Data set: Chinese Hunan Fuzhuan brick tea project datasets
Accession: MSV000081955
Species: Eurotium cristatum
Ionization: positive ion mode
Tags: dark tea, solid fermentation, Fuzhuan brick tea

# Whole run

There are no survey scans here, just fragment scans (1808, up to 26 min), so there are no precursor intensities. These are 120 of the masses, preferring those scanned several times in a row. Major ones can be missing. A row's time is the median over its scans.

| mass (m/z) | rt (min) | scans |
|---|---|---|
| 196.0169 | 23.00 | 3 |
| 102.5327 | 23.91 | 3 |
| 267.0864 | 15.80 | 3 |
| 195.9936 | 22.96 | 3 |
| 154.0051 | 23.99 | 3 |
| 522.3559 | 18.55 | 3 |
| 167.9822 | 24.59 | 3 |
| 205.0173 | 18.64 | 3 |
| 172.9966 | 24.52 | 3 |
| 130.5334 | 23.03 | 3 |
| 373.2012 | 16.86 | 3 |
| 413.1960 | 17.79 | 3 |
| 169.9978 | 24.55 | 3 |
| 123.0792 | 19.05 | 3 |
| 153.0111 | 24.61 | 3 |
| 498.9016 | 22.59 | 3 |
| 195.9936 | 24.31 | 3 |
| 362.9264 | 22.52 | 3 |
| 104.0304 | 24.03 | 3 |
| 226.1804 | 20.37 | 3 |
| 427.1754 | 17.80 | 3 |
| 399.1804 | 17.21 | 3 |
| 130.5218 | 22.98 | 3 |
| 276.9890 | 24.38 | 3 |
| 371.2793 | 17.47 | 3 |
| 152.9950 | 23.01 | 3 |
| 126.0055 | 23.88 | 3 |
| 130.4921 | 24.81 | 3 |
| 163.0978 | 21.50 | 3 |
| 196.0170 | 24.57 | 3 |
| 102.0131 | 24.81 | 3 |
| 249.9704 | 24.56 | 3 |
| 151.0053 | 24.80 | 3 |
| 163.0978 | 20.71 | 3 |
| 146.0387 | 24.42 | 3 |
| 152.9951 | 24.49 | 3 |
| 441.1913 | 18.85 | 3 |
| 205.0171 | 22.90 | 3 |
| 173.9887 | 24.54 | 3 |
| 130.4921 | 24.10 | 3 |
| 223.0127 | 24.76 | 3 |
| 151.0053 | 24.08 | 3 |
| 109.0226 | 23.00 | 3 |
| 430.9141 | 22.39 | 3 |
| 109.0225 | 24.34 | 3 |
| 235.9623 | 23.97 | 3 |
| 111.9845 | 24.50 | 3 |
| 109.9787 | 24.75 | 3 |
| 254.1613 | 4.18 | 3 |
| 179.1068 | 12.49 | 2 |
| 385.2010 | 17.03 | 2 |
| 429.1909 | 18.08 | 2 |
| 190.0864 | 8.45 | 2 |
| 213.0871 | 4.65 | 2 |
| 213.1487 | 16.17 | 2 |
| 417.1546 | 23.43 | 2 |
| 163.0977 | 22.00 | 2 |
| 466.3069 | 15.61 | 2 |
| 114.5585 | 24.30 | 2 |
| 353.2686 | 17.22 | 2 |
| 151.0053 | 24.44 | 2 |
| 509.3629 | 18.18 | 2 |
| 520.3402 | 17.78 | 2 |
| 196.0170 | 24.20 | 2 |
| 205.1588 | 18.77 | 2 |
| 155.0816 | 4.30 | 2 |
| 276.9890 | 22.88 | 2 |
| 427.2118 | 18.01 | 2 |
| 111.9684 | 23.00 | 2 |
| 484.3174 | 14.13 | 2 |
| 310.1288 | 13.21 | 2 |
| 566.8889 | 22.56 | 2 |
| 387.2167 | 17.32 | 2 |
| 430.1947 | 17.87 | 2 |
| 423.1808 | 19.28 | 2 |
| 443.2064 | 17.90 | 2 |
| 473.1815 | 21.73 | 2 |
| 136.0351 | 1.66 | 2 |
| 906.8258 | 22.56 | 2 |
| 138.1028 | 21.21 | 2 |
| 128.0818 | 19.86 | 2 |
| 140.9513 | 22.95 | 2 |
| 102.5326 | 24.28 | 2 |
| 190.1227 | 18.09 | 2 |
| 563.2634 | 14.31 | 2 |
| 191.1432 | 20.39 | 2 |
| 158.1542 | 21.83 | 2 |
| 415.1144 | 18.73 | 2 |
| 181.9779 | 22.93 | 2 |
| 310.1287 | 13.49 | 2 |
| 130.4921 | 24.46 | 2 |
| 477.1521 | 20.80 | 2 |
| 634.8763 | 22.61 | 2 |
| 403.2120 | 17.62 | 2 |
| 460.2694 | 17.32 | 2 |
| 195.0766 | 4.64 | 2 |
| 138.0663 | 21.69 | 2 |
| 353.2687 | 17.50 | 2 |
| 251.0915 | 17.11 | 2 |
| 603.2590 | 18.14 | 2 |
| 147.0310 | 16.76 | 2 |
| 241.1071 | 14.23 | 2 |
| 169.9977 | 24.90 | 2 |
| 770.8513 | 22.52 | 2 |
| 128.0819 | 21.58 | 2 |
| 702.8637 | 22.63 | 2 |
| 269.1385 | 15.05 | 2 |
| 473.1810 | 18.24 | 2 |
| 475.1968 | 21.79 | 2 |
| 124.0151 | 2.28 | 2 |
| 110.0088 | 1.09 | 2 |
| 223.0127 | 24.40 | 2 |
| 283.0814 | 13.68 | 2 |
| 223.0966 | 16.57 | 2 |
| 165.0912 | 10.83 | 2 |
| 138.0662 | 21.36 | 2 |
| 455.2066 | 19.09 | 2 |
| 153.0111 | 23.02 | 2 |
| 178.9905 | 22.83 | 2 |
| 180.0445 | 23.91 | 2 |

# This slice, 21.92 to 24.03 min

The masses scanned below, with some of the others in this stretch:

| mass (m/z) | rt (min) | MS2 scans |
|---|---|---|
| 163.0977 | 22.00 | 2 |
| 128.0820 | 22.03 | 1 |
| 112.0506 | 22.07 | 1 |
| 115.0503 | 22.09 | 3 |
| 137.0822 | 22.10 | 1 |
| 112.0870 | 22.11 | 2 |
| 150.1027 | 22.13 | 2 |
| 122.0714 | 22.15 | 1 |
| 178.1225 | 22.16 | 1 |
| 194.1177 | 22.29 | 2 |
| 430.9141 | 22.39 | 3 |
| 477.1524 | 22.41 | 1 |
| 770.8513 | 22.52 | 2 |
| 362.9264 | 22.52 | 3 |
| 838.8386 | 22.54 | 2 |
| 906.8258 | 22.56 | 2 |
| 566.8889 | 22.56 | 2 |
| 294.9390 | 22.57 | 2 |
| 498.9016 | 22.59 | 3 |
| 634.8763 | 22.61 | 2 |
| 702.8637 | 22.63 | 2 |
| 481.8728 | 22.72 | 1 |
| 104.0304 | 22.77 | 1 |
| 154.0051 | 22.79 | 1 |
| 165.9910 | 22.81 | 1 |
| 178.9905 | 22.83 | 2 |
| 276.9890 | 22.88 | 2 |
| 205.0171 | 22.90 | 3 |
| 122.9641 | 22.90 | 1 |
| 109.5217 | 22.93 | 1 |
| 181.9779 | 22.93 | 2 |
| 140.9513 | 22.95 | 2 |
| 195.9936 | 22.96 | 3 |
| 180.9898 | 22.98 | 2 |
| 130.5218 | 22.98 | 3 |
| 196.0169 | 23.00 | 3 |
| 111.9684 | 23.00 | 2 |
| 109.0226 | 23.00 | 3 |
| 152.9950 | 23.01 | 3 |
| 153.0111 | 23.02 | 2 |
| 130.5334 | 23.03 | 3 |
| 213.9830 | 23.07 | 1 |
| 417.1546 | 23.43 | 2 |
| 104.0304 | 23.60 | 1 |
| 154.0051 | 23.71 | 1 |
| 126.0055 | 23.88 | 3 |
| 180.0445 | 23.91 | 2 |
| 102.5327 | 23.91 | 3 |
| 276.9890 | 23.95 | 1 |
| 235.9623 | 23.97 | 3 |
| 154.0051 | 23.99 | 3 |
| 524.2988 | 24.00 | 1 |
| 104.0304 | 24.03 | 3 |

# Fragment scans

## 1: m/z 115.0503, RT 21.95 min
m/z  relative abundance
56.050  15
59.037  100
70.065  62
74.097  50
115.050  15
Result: Composition C4H7N2O2+; not identified further.
Fragment ions:
  56.050 C3H6N+ (loss of CHNO2)
  115.050 C4H7N2O2+ (precursor)

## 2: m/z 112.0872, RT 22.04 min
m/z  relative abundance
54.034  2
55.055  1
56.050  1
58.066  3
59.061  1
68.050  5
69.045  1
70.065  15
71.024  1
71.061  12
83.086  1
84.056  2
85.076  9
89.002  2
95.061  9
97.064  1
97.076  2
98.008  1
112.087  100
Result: Composition C5H10N3+; not identified further.
Fragment ions:
  54.034 C3H4N+ (loss of C2H6N2)
  55.055 C4H7+ (loss of CH3N3)
  56.050 C3H6N+ (loss of C2H4N2)
  58.066 C3H8N+ (loss of C2H2N2)
  59.061 C2H7N2+ (loss of C3H3N)
  68.050 C4H6N+ (loss of CH4N2)
  70.065 C4H8N+ (loss of CH2N2)
  71.061 C3H7N2+ (loss of C2H3N)
  84.056 C3H6N3+ (loss of C2H4)
  85.076 C4H9N2+ (loss of HCN)
  95.061 C5H7N2+ (loss of NH3)
  112.087 C5H10N3+ (precursor)

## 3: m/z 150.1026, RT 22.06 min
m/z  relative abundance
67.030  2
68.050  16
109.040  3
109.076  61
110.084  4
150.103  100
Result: Composition C8H12N3+; not identified further.
Fragment ions:
  68.050 C4H6N+ (loss of C4H6N2)
  109.076 C6H9N2+ (loss of C2H3N)
  150.103 C8H12N3+ (precursor)

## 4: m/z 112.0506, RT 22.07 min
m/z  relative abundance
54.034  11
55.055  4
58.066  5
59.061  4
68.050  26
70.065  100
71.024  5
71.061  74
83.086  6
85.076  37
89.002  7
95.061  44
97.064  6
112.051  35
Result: Tentative composition C4H6N3O+.

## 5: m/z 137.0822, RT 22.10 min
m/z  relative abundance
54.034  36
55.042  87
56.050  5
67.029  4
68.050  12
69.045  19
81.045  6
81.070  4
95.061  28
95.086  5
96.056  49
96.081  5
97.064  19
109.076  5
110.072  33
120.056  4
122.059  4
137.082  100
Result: Composition C6H9N4+; not identified further.
Fragment ions:
  54.034 C3H4N+ (loss of C3H5N3)
  56.050 C3H6N+ (loss of C3H3N3)
  67.029 C3H3N2+ (loss of C3H6N2)
  68.050 C4H6N+ (loss of C2H3N3)
  69.045 C3H5N2+ (loss of C3H4N2)
  81.045 C4H5N2+ (loss of C2H4N2)
  95.061 C5H7N2+ (loss of CH2N2)
  96.056 C4H6N3+ (loss of C2H3N)
  110.072 C5H8N3+ (loss of HCN)
  120.056 C6H6N3+ (loss of NH3)
  137.082 C6H9N4+ (precursor)

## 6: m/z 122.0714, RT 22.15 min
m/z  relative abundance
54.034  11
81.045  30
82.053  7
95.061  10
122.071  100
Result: Composition C6H8N3+; not identified further.
Fragment ions:
  54.034 C3H4N+ (loss of C3H4N2)
  81.045 C4H5N2+ (loss of C2H3N)
  95.061 C5H7N2+ (loss of HCN)
  122.071 C6H8N3+ (precursor)

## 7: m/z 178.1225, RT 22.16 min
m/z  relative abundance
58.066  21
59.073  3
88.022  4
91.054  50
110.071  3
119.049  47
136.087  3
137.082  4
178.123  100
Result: Composition C11H16NO+; not identified further.
Fragment ions:
  58.066 C3H8N+
  91.054 C7H7+ (loss of C4H9NO)
  119.049 C8H7O+ (loss of C3H9N)
  178.123 C11H16NO+ (precursor)
Chance of each structure for C11H16NO [M]+:
  45% trimethyl(phenacyl)azanium, C[N+](C)(C)CC(=O)c1ccccc1
  7% (4-formylphenyl)methyl-trimethylazanium, C[N+](C)(C)Cc1ccc(C=O)cc1
  4% trimethyl-(2-oxo-1-phenylethyl)azanium, C[N+](C)(C)C(C=O)c1ccccc1
  44% not listed

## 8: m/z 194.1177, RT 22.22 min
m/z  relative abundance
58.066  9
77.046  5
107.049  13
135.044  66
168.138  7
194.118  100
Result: Tentatively (4-carboxyphenyl)methyl-trimethylazanium, C[N+](C)(C)Cc1ccc(C(=O)O)cc1 or a related isomer (C11H16NO2, [M]+).
Fragment ions:
  58.066 C3H8N+
  107.049 C7H7O+ (loss of C4H9NO)
  135.044 C8H7O2+ (loss of C3H9N)
  194.118 C11H16NO2+ (precursor)
Chance of each structure for C11H16NO2 [M]+:
  34% (4-carboxyphenyl)methyl-trimethylazanium, C[N+](C)(C)Cc1ccc(C(=O)O)cc1
  6% (3-carboxyphenyl)methyl-trimethylazanium, C[N+](C)(C)Cc1cccc(C(=O)O)c1
  60% not listed

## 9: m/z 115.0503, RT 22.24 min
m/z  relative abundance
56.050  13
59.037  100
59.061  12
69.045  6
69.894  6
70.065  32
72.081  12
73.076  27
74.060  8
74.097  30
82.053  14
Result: Tentative composition C4H7N2O2+.
Fragment ions:
  56.050 C3H6N+ (loss of CHNO2)
  59.061 C2H7N2+ (loss of C2O2)
  69.045 C3H5N2+ (loss of CH2O2)

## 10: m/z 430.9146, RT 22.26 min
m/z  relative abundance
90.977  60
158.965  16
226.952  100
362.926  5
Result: Likely salt cluster ion.

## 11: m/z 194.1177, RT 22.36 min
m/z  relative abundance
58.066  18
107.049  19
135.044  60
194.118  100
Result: Tentatively (4-carboxyphenyl)methyl-trimethylazanium, C[N+](C)(C)Cc1ccc(C(=O)O)cc1 or a related isomer (C11H16NO2, [M]+).
Fragment ions:
  58.066 C3H8N+
  107.049 C7H7O+ (loss of C4H9NO)
  135.044 C8H7O2+ (loss of C3H9N)
  194.118 C11H16NO2+ (precursor)
Chance of each structure for C11H16NO2 [M]+:
  35% (4-carboxyphenyl)methyl-trimethylazanium, C[N+](C)(C)Cc1ccc(C(=O)O)cc1
  6% (3-carboxyphenyl)methyl-trimethylazanium, C[N+](C)(C)Cc1cccc(C(=O)O)c1
  59% not listed

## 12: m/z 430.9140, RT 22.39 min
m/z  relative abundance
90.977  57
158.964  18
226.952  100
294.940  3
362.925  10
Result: Likely salt cluster ion.

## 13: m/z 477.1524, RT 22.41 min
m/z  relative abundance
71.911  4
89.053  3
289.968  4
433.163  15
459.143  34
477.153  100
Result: Ion C25H26NaO8+, likely [M+Na]+ of C25H26O8; structure open.
Fragment ions:
  433.163 C24H26NaO6+ (loss of CO2)
  459.143 C25H24NaO7+ (loss of H2O)
  477.153 C25H26NaO8+ (precursor)

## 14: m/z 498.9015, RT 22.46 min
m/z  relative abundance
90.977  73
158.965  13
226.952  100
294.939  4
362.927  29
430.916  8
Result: Likely salt cluster ion.

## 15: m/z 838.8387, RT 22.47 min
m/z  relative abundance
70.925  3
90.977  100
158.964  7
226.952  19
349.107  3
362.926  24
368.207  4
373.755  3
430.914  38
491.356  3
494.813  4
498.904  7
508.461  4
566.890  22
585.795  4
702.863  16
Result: Likely salt cluster ion.

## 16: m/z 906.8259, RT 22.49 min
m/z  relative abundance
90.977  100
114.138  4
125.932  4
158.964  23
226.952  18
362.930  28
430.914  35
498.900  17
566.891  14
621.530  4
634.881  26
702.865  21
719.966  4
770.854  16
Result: Likely salt cluster ion.

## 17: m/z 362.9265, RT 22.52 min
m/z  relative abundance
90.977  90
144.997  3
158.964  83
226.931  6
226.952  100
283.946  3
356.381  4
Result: Likely salt cluster ion.

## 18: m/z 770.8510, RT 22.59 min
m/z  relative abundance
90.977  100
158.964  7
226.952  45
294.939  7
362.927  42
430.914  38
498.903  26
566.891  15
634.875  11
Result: Likely salt cluster ion.

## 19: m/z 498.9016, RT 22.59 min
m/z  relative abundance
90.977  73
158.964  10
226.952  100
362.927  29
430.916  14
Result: Likely salt cluster ion.

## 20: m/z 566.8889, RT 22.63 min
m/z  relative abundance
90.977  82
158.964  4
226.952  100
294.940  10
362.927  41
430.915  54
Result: Likely salt cluster ion.

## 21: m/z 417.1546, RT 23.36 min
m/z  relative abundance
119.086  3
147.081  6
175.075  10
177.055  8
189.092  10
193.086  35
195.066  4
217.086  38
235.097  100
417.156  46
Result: Composition C22H25O8+; not identified further.
Fragment ions:
  147.081 C10H11O+
  175.075 C11H11O2+
  177.055 C10H9O3+
  189.092 C12H13O2+
  193.086 C11H13O3+
  195.066 C10H11O4+
  217.086 C13H13O3+
  235.097 C13H15O4+
  417.156 C22H25O8+ (precursor)

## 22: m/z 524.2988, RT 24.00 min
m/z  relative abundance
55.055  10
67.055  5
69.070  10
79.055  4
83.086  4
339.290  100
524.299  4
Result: Composition C24H47NO9P+; not identified further.
Fragment ions:
  55.055 C4H7+
  67.055 C5H7+
  69.070 C5H9+
  79.055 C6H7+
  83.086 C6H11+
  339.290 C21H39O3+
  524.299 C24H47NO9P+ (precursor)

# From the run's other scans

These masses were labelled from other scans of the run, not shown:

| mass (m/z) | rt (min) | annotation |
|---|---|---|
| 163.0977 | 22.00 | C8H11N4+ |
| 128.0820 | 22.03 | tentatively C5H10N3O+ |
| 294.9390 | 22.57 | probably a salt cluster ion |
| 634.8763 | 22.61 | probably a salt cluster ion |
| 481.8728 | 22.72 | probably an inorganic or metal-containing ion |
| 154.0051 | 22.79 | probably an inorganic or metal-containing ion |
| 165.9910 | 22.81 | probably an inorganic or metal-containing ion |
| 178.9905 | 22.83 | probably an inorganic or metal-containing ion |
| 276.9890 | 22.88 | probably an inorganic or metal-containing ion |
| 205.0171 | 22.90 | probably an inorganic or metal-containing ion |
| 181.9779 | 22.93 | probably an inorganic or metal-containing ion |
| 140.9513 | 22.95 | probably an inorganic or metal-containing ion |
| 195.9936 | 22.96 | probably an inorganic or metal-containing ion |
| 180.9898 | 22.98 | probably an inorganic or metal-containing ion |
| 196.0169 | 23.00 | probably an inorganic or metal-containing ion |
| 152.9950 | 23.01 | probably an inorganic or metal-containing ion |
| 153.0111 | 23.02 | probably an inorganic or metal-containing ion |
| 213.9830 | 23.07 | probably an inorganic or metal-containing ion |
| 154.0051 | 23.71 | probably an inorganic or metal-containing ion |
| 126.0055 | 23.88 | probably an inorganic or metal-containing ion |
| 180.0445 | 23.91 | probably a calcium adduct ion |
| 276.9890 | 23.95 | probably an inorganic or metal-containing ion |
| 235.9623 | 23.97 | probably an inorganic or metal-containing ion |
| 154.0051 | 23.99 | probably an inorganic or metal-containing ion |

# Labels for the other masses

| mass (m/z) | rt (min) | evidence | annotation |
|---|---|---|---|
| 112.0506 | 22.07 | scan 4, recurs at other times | tentatively C4H6N3O+ (perhaps background, or a peak's tail) |
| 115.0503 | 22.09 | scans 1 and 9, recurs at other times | C4H7N2O2+ (perhaps background, or a peak's tail) |
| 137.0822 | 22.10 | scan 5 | C6H9N4+ |
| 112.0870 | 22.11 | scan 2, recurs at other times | C5H10N3+ (perhaps background, or a peak's tail) |
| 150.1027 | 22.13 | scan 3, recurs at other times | C8H12N3+ (perhaps background, or a peak's tail) |
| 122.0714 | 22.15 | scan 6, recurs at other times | C6H8N3+ (perhaps background, or a peak's tail) |
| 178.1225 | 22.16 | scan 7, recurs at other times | C11H16NO+ (perhaps background, or a peak's tail) |
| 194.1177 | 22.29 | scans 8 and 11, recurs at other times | tentatively (4-carboxyphenyl)methyl-trimethylazanium or an isomer, C11H16NO2 [M]+, usually a lab contaminant (perhaps background, or a peak's tail) |
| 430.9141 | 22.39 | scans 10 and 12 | probably a salt cluster ion |
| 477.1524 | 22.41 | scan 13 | probably C25H26O8 [M+Na]+ |
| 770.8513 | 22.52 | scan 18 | probably a salt cluster ion |
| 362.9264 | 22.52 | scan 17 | probably a salt cluster ion |
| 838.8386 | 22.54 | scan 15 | probably a salt cluster ion |
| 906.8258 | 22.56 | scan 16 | probably a salt cluster ion |
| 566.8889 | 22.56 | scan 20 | probably a salt cluster ion |
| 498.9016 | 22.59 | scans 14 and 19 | probably a salt cluster ion |
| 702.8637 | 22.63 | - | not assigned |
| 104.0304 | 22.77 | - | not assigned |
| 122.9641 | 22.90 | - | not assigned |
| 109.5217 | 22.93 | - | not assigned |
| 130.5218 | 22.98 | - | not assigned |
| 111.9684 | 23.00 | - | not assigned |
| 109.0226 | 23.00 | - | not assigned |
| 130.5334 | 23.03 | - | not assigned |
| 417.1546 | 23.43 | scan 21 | C22H25O8+ |
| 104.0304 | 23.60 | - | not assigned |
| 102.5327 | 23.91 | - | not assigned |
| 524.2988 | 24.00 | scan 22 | C24H47NO9P+ |
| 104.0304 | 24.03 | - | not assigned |